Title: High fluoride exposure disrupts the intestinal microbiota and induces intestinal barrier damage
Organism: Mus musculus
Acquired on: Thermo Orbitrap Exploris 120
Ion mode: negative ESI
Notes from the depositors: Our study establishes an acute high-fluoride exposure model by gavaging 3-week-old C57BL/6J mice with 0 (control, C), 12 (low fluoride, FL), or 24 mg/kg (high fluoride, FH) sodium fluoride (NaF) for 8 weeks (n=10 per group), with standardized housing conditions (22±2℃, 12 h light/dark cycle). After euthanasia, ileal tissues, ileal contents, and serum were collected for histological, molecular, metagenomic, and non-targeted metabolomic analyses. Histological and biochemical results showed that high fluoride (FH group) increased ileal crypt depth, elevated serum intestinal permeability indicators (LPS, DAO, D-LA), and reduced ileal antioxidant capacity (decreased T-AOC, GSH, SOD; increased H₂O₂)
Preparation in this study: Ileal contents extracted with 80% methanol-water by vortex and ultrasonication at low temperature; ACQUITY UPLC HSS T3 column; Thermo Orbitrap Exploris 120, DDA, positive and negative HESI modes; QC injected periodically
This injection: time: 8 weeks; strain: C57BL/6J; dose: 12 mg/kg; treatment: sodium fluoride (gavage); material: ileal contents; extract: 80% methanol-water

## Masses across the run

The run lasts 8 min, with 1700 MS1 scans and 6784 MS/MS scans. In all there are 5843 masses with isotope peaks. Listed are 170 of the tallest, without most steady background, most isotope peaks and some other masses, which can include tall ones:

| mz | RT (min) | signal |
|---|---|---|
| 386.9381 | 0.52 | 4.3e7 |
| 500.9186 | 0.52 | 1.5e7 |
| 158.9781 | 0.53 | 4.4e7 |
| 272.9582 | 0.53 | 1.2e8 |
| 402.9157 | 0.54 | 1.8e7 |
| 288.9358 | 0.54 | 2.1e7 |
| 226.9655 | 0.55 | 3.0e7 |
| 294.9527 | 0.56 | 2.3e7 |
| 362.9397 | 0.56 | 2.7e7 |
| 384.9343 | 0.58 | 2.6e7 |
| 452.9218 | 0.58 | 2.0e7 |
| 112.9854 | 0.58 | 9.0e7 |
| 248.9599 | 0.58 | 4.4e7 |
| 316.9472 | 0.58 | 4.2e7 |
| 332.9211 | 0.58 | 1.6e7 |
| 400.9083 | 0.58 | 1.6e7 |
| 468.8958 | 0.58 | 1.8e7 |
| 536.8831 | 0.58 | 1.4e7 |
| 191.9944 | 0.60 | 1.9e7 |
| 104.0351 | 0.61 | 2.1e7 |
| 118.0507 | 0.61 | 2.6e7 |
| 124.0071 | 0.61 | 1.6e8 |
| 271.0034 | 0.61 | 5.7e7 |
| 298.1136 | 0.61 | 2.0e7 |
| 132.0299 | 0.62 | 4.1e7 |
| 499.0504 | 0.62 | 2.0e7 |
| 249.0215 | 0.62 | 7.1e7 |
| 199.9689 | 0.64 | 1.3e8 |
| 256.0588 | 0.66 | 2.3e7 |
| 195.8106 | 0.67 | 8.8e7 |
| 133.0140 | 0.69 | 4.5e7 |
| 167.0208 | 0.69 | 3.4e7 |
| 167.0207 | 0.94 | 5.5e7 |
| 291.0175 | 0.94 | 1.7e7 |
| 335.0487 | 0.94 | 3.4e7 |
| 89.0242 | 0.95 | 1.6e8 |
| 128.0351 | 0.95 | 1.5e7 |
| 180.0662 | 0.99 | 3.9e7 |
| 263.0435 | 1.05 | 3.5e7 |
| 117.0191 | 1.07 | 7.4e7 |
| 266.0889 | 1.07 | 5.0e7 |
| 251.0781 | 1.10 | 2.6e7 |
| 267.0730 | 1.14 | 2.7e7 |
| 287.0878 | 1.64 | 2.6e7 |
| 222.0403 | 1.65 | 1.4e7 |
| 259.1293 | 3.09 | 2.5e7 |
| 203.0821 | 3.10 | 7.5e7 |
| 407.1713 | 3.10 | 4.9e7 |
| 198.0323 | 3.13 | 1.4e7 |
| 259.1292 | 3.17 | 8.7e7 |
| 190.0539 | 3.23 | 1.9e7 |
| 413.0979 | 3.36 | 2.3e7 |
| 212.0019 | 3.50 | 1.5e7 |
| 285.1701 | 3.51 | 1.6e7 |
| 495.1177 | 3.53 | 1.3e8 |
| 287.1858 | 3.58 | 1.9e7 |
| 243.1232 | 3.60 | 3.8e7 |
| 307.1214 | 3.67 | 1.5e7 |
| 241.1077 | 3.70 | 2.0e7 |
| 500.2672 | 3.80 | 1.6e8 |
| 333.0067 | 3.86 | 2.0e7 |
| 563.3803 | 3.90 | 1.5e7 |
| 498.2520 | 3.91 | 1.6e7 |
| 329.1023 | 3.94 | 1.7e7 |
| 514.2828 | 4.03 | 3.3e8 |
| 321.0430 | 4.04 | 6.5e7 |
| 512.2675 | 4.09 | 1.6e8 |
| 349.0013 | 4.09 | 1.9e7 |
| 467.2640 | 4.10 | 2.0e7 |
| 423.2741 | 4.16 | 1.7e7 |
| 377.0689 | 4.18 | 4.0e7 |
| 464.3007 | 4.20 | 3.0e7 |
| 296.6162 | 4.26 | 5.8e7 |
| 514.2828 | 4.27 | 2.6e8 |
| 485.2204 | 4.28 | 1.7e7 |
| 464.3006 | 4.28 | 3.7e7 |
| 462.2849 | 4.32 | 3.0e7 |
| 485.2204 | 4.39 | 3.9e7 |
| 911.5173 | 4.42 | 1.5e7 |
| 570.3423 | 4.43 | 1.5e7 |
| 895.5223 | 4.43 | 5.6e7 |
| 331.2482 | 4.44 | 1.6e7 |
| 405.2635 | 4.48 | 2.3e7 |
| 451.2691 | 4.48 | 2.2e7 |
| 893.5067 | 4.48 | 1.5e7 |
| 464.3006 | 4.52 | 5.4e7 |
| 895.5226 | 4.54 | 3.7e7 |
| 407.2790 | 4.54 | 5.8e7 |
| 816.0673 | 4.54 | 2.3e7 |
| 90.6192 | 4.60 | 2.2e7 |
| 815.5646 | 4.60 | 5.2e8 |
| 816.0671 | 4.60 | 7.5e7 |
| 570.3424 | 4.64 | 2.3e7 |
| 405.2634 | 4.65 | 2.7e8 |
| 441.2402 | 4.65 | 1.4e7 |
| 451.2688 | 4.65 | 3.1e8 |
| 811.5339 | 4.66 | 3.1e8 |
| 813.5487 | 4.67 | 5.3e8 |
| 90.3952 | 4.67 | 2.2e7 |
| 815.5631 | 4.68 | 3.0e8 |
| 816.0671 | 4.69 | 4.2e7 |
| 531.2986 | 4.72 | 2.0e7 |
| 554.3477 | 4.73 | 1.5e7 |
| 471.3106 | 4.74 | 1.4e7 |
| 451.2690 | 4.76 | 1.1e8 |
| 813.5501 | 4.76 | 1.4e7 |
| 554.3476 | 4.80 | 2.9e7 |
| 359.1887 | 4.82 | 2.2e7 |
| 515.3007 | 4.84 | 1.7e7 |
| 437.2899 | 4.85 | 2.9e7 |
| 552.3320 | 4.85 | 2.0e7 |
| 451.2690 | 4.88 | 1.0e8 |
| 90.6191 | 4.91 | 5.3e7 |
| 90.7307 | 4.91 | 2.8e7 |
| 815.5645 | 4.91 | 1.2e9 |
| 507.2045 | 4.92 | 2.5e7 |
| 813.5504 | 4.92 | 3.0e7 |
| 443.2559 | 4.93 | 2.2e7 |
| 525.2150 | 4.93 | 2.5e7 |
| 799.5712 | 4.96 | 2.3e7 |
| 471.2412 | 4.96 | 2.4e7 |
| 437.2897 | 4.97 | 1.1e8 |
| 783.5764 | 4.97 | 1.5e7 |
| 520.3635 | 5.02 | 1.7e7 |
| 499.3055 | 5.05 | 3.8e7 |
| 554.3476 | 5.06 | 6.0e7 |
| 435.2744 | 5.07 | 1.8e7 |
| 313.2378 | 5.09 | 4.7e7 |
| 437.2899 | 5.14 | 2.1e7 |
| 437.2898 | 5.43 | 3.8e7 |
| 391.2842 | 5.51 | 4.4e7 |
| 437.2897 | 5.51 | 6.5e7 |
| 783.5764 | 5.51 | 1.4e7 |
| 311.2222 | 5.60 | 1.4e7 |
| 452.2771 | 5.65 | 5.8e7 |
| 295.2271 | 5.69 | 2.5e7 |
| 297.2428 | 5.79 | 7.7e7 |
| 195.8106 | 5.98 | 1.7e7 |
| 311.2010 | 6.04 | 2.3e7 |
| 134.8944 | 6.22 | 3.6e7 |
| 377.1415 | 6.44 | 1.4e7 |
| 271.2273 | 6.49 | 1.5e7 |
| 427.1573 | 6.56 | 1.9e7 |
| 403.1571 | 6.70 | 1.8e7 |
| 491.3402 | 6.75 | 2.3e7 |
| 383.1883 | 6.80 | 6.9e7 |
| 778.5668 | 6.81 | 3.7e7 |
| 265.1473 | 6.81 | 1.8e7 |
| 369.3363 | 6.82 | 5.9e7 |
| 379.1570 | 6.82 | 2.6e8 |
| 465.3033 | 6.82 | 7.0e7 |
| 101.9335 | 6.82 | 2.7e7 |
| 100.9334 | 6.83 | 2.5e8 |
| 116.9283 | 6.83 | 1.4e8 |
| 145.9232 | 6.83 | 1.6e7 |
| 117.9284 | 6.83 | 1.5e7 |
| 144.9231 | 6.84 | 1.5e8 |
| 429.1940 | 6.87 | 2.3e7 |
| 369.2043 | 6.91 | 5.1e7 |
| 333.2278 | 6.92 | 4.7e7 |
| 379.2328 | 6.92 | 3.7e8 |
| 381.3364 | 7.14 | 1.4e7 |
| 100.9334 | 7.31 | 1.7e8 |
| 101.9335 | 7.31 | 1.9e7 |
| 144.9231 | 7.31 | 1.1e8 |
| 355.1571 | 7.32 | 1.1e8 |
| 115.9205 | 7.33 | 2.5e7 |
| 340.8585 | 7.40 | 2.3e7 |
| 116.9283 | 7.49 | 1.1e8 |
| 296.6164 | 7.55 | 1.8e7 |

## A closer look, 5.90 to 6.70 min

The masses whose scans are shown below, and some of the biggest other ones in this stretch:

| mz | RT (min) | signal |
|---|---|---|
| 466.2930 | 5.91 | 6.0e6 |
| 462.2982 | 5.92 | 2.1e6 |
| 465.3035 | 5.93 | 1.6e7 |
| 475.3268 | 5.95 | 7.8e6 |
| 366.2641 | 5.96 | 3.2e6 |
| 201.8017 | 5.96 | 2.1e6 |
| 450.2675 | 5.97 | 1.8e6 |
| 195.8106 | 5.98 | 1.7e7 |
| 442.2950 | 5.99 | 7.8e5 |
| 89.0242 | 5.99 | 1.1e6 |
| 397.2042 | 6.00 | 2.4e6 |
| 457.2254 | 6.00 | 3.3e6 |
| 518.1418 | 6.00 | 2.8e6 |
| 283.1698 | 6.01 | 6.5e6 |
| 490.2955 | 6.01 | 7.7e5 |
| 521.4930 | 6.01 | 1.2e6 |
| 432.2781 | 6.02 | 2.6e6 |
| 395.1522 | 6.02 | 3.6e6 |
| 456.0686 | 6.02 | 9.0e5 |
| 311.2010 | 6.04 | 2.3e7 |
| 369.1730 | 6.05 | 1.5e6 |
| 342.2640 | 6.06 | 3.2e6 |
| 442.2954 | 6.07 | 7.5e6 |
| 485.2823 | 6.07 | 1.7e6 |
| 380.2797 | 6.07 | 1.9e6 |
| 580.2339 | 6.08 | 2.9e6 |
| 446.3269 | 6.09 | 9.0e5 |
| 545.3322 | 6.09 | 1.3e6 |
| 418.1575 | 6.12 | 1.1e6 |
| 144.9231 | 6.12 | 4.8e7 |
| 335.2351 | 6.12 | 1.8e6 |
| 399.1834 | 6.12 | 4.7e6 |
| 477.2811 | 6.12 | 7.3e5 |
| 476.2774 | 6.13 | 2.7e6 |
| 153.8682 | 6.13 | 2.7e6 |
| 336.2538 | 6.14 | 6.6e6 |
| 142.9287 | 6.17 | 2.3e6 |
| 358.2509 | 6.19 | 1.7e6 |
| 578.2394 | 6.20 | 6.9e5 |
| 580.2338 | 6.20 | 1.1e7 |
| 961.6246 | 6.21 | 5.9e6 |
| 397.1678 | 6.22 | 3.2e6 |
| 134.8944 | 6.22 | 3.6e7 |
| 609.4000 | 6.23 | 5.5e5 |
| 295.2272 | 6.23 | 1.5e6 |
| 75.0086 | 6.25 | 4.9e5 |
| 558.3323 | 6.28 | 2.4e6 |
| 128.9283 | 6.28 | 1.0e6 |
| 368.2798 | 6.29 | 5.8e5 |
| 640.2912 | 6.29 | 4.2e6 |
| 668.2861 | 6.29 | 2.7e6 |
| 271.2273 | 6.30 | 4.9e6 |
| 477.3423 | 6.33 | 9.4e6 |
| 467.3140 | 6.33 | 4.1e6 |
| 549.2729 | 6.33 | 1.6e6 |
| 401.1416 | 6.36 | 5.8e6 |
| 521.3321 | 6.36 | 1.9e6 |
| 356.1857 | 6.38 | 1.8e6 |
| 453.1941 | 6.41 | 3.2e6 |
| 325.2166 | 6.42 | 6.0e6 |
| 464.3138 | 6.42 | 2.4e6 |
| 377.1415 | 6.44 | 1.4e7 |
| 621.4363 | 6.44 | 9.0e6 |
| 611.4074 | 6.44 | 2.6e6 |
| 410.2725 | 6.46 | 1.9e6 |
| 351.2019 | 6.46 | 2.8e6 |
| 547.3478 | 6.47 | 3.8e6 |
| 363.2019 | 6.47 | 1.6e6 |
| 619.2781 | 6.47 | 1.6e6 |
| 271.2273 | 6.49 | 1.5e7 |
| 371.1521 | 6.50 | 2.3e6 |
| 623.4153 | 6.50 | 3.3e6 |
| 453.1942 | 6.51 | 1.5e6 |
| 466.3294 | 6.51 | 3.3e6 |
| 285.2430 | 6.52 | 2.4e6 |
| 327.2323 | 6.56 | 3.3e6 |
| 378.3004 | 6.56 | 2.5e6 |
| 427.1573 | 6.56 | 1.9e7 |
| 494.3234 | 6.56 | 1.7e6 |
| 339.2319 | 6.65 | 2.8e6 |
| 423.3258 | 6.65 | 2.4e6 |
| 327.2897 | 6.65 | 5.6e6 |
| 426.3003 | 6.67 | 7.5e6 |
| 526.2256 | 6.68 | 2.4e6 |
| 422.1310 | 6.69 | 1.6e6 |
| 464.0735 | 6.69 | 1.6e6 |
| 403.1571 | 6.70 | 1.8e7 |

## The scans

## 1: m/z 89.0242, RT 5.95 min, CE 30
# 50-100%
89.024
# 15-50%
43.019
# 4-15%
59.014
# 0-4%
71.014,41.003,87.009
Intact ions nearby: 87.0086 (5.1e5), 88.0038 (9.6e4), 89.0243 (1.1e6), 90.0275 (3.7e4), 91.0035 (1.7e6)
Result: The ion is C3H5O3-. May be an in-source fragment. Estimated probability 1.00.
Peaks: 89.024 precursor; 71.014 C3H3O2- loss of H2O; 59.014 C2H3O2- loss of CH2O; 43.019 C2H3O- loss of CH2O2; 41.003 C2HO- loss of CH4O2

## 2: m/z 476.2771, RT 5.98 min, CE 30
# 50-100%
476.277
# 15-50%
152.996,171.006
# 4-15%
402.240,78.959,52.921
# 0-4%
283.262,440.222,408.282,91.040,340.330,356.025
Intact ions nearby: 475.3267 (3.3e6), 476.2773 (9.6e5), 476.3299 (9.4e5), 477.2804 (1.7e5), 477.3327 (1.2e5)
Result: The ion is C23H43NO7P-. Estimated probability 0.91. Class: Glycerophospholipids.
Peaks: 476.277 precursor; 402.240 C20H37NO5P- loss of C3H6O2; 171.006 C3H8O6P-; 152.996 C3H6O5P-; 91.040 C3H7O3-; 78.959 O3P-

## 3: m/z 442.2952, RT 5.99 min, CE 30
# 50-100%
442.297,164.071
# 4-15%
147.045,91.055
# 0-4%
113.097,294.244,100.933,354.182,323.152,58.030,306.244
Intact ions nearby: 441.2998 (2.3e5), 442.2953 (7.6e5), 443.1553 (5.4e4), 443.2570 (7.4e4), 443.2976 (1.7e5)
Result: Ion C27H40NO4-, likely [M-H]- of C27H41NO4; structure open. Estimated probability 0.98. Class: Carboxylic acids and derivatives.
Peaks: 442.297 precursor; 164.071 C9H10NO2-; 147.045 C9H7O2-; 113.097 C7H13O-; 91.055 C7H7-

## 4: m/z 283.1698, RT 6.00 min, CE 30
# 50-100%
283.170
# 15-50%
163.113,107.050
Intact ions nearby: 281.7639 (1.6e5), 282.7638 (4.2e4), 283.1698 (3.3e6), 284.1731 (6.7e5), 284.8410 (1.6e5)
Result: Ion C19H23O2-, likely [M-H]- of C19H24O2; structure open. Estimated probability 0.99. Class: Benzene and substituted derivatives.
Peaks: 283.170 precursor; 163.113 C11H15O-; 107.050 C7H7O-
Candidates for C19H24O2 [M-H]-, with the chance of each: Cc1ccc(O)c(Cc2cc(C)cc(C(C)(C)C)c2O)c1 (47%); something else (53%)

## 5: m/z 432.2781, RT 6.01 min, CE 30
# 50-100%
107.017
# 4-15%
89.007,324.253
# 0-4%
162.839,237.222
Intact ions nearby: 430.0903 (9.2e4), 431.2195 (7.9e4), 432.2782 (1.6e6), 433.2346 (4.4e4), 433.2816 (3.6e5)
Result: Ion C22H42NO5S-, likely [M-H]- of C22H43NO5S; structure open. Estimated probability 0.97.
Peaks: 324.253 C19H34NO3-; 107.017 C3H7O2S-; 89.007 C3H5OS-
Candidates for C22H43NO5S [M-H]-, with the chance of each: CCCCCCCCCCCCCCCC(=O)NC(CSCC(O)CO)C(=O)O (49%); CCCCCCCCCCCCCCCC(=O)NC(CSC(CO)CO)C(=O)O (6%); something else (45%)

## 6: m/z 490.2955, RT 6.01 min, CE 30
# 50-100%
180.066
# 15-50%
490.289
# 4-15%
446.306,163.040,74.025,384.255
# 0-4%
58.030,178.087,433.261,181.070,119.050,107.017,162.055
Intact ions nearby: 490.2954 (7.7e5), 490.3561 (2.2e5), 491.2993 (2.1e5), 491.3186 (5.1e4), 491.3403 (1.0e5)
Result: Ion C31H40NO4-, likely [M-H]- of C31H41NO4; structure open. Estimated probability 0.99. Class: Carboxylic acids and derivatives.
Peaks: 446.306 C30H40NO2- loss of CO2; 180.066 C9H10NO3-; 163.040 C9H7O3-; 74.025 C2H4NO2-

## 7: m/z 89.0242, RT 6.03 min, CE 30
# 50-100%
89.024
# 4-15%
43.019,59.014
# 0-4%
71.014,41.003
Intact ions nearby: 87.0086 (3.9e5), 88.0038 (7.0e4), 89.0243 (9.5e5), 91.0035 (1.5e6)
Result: The ion is C3H5O3-. Estimated probability 1.00.
Peaks: 89.024 precursor; 71.014 C3H3O2- loss of H2O; 59.014 C2H3O2- loss of CH2O; 43.019 C2H3O- loss of CH2O2; 41.003 C2HO- loss of CH4O2

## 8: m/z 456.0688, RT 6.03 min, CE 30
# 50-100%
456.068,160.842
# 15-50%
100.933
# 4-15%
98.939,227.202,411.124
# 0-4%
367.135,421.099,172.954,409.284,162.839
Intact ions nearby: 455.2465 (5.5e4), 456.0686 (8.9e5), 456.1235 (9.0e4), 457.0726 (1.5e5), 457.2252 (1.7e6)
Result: Likely inorganic or metal-containing ion. Estimated probability 0.65.

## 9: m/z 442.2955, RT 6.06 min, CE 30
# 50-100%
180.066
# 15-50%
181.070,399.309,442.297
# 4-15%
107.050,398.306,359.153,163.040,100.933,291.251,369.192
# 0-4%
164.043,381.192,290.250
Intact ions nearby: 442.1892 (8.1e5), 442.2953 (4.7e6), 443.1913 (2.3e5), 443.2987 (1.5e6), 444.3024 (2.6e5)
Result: A weak lead: FA 18:2 amide of tyrosine, C27H41NO4, [M-H]-. Estimated probability 0.64.
Peaks: 442.297 precursor; 398.306 C26H40NO2- loss of CO2; 180.066 C9H10NO3-; 163.040 C9H7O3-; 107.050 C7H7O-

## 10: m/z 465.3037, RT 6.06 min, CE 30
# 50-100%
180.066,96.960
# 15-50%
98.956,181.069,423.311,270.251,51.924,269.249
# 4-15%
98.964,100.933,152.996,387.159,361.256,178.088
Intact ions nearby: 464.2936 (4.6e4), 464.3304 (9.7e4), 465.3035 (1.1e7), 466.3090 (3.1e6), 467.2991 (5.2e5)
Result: Tentative composition C27H45O4S-. Much of the strong signal is not assigned to this ion.

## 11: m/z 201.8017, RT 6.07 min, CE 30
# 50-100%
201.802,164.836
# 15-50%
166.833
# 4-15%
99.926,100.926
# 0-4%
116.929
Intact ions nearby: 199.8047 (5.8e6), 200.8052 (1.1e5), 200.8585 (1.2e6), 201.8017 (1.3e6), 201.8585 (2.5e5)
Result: Likely inorganic or metal-containing ion. Estimated probability 0.80.

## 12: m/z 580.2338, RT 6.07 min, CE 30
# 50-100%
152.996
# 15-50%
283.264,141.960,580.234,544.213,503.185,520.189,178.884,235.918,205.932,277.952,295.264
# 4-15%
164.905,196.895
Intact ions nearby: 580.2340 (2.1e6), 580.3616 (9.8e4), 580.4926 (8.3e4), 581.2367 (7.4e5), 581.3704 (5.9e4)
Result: Mass differences fit 2 H2O to 544.213. Tentative formulas, best first: C25H43NO10PS-, score 0.12. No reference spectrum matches.

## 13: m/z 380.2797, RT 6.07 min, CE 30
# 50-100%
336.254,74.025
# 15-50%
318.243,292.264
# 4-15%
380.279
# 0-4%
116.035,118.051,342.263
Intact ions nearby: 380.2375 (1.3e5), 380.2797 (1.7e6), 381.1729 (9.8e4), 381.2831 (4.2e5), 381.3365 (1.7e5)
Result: Ion C22H38NO4-, likely [M-H]- of C22H39NO4; structure open. Estimated probability 0.99. Class: Carboxylic acids and derivatives.
Peaks: 380.279 precursor; 336.254 C20H34NO3- loss of C2H4O; 318.243 C20H32NO2- loss of C2H6O2; 292.264 C19H34NO- loss of C3H4O3; 74.025 C2H4NO2-

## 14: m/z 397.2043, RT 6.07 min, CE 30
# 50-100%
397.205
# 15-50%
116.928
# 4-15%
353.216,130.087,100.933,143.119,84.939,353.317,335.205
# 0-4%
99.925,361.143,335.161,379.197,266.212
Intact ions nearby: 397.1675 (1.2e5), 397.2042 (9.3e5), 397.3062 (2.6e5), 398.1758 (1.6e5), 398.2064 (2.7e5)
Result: No formula scored well. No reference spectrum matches.

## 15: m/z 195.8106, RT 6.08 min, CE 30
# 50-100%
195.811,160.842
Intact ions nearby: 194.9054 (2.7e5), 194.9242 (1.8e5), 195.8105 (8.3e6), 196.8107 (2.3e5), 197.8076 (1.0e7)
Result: Likely inorganic or metal-containing ion. A better scan would help confirm this. Estimated probability 0.74.

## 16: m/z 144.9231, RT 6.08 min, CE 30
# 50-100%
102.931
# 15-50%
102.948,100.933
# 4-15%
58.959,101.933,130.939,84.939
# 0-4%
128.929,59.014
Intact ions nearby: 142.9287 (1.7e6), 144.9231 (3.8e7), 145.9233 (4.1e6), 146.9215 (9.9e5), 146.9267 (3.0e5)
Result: Likely inorganic or metal-containing ion. Estimated probability 0.80.

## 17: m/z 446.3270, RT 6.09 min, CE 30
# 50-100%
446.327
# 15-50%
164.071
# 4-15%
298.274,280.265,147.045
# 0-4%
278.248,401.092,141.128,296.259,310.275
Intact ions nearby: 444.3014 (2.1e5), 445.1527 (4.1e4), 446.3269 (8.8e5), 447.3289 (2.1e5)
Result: Ion C27H44NO4-, likely [M-H]- of C27H45NO4; structure open. Estimated probability 1.00. Class: Carboxylic acids and derivatives.
Peaks: 446.327 precursor; 298.274 C18H36NO2-; 296.259 C18H34NO2-; 280.265 C18H34NO-; 278.248 C18H32NO-; 164.071 C9H10NO2-; 147.045 C9H7O2-; 141.128 C9H17O-
Candidates for C27H45NO4 [M-H]-, with the chance of each: CCCCCCCCC(O)CCCCCCCCC(=O)NC(Cc1ccccc1)C(=O)O (in silico) (6%); CCCCCCC(O)CCCCCCCCCCC(=O)NC(Cc1ccccc1)C(=O)O (in silico) (4%); CCCCCCCC(O)CCCCCCCCCC(=O)NC(Cc1ccccc1)C(=O)O (in silico) (3%); something else (87%)

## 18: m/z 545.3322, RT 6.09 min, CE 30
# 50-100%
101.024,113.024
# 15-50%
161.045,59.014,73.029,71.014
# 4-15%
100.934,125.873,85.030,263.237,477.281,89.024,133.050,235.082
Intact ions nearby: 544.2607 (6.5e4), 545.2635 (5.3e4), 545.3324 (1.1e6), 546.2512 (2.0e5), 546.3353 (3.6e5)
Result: Ion C28H49O10-, likely [M+HCOO]- of C27H48O8; structure open. Estimated probability 0.84.
Peaks: 263.237 C18H31O-; 235.082 C9H15O7-; 161.045 C6H9O5-; 133.050 C5H9O4-; 113.024 C5H5O3-; 101.024 C4H5O3-; 89.024 C3H5O3-; 85.030 C4H5O2-; 73.029 C3H5O2-; 71.014 C3H3O2-; 59.014 C2H3O2-

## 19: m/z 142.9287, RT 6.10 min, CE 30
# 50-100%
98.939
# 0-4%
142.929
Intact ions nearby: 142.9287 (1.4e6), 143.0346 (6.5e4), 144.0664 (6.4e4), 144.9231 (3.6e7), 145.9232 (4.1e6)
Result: Likely inorganic or metal-containing ion. Estimated probability 0.80.

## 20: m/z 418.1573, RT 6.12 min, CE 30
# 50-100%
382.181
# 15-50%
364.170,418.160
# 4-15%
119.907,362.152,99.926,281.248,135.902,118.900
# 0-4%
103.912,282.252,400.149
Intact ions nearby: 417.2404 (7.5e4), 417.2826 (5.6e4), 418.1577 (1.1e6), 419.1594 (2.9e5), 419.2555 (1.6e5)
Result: Mass differences fit HCl to 382.181. Tentative formulas, best first: C26H25ClNO2-, score 0.70. Top candidate: [M-H]- of C26H26ClNO2. Under C26H25ClNO2-: assigned product ions: 382.181 C26H24NO2-, 364.170 C26H22NO-. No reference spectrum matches.

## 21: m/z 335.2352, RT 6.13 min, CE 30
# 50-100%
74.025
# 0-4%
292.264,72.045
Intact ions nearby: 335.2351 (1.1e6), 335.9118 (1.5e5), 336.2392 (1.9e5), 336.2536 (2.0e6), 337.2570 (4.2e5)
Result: Tentative composition C18H36ClO3-. Another ion of the same compound would help confirm this. Much of the strong signal is not assigned to this ion.

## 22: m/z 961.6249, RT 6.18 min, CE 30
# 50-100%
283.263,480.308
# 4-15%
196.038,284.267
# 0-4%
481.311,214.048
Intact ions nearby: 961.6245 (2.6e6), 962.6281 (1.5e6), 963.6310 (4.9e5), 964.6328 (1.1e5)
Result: The ion is C46H95N2O14P2-. Estimated probability 0.91. Class: Glycerophospholipids.
Peaks: 480.308 C23H47NO7P-; 283.263 C18H35O2-; 196.038 C5H11NO5P-

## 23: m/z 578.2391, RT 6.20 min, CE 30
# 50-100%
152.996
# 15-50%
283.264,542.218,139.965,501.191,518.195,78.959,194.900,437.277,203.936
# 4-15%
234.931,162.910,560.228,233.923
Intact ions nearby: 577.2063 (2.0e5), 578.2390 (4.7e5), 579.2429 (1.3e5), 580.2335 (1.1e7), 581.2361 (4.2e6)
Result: Mass differences fit H2O to 560.228, 2 H2O to 542.218. No formula scored well. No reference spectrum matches.

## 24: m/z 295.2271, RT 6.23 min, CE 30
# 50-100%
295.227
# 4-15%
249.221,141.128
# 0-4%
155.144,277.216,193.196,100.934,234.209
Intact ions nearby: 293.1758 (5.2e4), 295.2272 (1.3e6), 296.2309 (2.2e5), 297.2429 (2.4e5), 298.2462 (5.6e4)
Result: The ion is C18H31O3-. Estimated probability 0.99. Class: Fatty Acyls.
Peaks: 295.227 precursor; 277.216 C18H29O2- loss of H2O; 249.221 C17H29O- loss of CH2O2; 193.196 C14H25-; 155.144 C10H19O-; 141.128 C9H17O-

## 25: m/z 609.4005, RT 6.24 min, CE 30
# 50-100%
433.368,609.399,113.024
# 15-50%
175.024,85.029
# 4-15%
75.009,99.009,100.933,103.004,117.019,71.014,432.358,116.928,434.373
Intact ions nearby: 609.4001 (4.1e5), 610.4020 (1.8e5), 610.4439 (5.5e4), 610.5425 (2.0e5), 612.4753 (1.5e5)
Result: The ion is C34H57O9-. Estimated probability 0.98.
Peaks: 609.399 precursor; 433.368 C28H49O3-; 175.024 C6H7O6-; 117.019 C4H5O4-; 113.024 C5H5O3-; 103.004 C3H3O4-; 99.009 C4H3O3-; 85.029 C4H5O2-; 75.009 C2H3O3-; 71.014 C3H3O2-

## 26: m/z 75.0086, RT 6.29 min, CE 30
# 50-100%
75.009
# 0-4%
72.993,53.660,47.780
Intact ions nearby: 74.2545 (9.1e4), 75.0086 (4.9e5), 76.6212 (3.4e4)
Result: The ion is C2H3O3-. A better scan would help confirm this.

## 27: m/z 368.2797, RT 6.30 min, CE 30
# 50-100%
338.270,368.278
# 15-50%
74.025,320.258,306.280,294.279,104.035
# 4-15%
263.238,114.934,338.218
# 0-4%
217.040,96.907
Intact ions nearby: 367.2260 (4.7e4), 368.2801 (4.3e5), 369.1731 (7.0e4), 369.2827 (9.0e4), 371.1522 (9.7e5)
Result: Ion C21H38NO4-, likely [M-H]- of C21H39NO4; structure open. Estimated probability 1.00. Class: Carboxylic acids and derivatives.
Peaks: 368.278 precursor; 338.270 C20H36NO3- loss of CH2O; 320.258 C20H34NO2- loss of CH4O2; 306.280 C20H36NO- loss of CH2O3; 294.279 C19H36NO- loss of C2H2O3; 263.238 C18H31O-; 104.035 C3H6NO3-; 74.025 C2H4NO2-

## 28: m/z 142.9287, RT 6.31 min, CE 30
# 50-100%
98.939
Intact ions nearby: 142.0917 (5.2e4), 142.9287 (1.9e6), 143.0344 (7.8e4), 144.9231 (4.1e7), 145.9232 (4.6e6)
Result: Likely inorganic or metal-containing ion. Estimated probability 0.80.

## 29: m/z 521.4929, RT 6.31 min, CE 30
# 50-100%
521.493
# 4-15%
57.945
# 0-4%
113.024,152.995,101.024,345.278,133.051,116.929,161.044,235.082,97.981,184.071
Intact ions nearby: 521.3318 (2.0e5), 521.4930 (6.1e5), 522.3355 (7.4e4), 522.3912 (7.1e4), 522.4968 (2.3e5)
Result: No formula scored well. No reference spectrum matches.

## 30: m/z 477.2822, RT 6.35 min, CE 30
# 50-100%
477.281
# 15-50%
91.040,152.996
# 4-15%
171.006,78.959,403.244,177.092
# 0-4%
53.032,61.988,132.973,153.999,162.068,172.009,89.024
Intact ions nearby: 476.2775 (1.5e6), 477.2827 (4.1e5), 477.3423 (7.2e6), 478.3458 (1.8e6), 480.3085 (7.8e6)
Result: The ion is C23H43NO7P-. Estimated probability 0.94. Class: Glycerophospholipids. What was isolated is the M+1 isotope of that ion. The spectrum may be mixed.

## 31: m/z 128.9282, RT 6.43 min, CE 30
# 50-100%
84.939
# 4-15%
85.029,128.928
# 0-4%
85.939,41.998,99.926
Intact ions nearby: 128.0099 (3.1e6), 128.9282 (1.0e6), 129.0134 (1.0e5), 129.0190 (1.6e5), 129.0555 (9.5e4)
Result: Likely inorganic or metal-containing ion. Estimated probability 0.80.

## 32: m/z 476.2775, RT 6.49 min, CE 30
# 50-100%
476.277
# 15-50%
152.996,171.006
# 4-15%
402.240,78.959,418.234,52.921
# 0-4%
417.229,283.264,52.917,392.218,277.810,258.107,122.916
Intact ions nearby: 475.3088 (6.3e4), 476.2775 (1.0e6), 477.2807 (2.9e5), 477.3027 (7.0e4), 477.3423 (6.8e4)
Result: The ion is C23H43NO7P-. Estimated probability 0.91. Class: Glycerophospholipids.
Peaks: 476.277 precursor; 417.229 C20H36NO6P-•; 402.240 C20H37NO5P- loss of C3H6O2; 283.264 C18H35O2-; 171.006 C3H8O6P-; 152.996 C3H6O5P-; 78.959 O3P-

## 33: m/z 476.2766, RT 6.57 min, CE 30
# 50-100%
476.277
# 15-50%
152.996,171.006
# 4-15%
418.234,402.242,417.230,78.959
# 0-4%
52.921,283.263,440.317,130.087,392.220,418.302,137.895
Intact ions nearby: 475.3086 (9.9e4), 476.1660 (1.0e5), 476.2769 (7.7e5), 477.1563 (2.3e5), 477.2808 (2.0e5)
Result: The ion is C23H43NO7P-. Estimated probability 0.91. Class: Glycerophospholipids.
Peaks: 476.277 precursor; 402.242 C20H37NO5P- loss of C3H6O2; 392.220 C18H35NO6P- loss of C5H8O; 283.263 C18H35O2-; 171.006 C3H8O6P-; 152.996 C3H6O5P-; 130.087 C6H12NO2-; 78.959 O3P-

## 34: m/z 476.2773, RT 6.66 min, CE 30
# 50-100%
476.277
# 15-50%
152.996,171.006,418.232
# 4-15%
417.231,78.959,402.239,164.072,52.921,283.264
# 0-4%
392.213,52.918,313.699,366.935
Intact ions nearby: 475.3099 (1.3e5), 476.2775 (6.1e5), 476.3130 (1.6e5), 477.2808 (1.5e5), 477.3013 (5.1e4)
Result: The ion is C23H43NO7P-. Estimated probability 0.91. Class: Glycerophospholipids.
Peaks: 476.277 precursor; 283.264 C18H35O2-; 171.006 C3H8O6P-; 164.072 C9H10NO2-; 152.996 C3H6O5P-; 78.959 O3P-

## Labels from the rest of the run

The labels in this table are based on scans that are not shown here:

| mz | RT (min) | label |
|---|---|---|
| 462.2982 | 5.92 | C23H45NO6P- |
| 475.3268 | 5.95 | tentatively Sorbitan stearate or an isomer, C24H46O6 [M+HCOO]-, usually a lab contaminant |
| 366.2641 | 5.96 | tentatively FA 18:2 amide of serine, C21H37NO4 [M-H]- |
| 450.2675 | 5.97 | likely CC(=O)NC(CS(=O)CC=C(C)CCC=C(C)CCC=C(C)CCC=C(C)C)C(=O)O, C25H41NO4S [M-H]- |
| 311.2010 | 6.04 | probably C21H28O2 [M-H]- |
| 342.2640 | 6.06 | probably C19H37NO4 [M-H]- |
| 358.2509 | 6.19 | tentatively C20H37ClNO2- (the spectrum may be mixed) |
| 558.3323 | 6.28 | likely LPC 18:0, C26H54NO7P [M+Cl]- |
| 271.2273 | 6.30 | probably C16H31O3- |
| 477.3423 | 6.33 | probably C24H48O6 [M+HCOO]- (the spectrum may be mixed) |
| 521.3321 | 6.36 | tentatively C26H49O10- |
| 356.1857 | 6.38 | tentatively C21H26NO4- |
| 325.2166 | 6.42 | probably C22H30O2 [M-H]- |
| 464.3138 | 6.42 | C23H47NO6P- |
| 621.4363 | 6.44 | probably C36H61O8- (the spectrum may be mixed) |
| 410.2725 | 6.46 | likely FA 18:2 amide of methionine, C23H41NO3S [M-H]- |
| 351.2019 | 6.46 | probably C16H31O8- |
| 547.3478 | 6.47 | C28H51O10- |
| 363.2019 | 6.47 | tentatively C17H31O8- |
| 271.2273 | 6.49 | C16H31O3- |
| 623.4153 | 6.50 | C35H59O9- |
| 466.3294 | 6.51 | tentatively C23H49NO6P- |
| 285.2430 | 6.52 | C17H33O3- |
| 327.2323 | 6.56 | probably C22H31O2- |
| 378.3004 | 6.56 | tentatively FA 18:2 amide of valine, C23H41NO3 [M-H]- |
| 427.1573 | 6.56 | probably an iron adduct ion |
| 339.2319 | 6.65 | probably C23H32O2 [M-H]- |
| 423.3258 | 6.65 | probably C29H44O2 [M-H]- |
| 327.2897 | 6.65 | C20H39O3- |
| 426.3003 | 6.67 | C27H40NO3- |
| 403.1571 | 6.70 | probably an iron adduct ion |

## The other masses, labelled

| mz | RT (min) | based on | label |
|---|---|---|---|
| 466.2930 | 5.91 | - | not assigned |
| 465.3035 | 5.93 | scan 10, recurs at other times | tentatively C27H45O4S- (the spectrum may be mixed) (perhaps background, or a peak's tail) |
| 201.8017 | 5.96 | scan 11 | probably an inorganic or metal-containing ion |
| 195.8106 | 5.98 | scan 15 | probably an inorganic or metal-containing ion |
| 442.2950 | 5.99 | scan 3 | probably C27H41NO4 [M-H]- |
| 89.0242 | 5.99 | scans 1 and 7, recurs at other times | C3H5O3- (perhaps background, or a peak's tail) |
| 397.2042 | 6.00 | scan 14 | not assigned |
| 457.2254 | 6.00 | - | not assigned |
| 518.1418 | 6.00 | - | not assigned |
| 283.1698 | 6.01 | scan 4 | probably C19H24O2 [M-H]- |
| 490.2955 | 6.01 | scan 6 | probably C31H41NO4 [M-H]- |
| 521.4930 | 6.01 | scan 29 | not assigned |
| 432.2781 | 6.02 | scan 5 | probably C22H43NO5S [M-H]- |
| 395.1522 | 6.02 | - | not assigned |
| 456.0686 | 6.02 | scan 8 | probably an inorganic or metal-containing ion |
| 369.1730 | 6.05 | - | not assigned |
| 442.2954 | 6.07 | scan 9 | tentatively FA 18:2 amide of tyrosine, C27H41NO4 [M-H]- |
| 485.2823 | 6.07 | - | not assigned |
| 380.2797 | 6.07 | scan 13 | probably C22H39NO4 [M-H]- |
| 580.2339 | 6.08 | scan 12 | not assigned |
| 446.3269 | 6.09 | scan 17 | probably C27H45NO4 [M-H]- |
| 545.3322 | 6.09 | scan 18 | probably C27H48O8 [M+HCOO]- |
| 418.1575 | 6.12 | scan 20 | not assigned |
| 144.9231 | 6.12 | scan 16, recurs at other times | probably an inorganic or metal-containing ion (perhaps background, or a peak's tail) |
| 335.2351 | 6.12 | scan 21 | tentatively C18H36ClO3- (the spectrum may be mixed) |
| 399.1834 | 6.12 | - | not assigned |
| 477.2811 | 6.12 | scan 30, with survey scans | probably an isotope peak of 476.2774 |
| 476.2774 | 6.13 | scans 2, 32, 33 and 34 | C23H43NO7P- |
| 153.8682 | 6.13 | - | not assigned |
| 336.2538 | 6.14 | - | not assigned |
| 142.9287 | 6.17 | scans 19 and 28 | probably an inorganic or metal-containing ion |
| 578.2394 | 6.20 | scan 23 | not assigned |
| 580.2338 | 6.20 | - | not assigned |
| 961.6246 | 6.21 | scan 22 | C46H95N2O14P2- |
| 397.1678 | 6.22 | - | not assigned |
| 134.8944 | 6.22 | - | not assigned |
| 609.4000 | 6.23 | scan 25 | C34H57O9- |
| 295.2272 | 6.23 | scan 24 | C18H31O3- |
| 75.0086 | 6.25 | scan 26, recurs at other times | probably C2H3O3- (perhaps background, or a peak's tail) |
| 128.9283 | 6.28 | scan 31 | probably an inorganic or metal-containing ion |
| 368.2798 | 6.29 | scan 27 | probably C21H39NO4 [M-H]- |
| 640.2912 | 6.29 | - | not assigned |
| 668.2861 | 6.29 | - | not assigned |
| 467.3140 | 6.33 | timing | probably [M+Cl]- of the molecule that gives 477.3423 (C24H48O6) |
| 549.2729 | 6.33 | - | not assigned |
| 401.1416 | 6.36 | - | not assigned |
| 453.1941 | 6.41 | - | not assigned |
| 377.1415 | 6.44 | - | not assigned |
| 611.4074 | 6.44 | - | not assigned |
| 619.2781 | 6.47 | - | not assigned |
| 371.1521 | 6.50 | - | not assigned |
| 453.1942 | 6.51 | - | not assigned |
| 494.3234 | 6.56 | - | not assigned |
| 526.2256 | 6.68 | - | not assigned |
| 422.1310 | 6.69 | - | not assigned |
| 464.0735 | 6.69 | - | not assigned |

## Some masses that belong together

- At 6.33 min, 2 masses probably come from one molecule, C24H48O6: 477.3423 [M+HCOO]- and 467.3140 [M+Cl]-.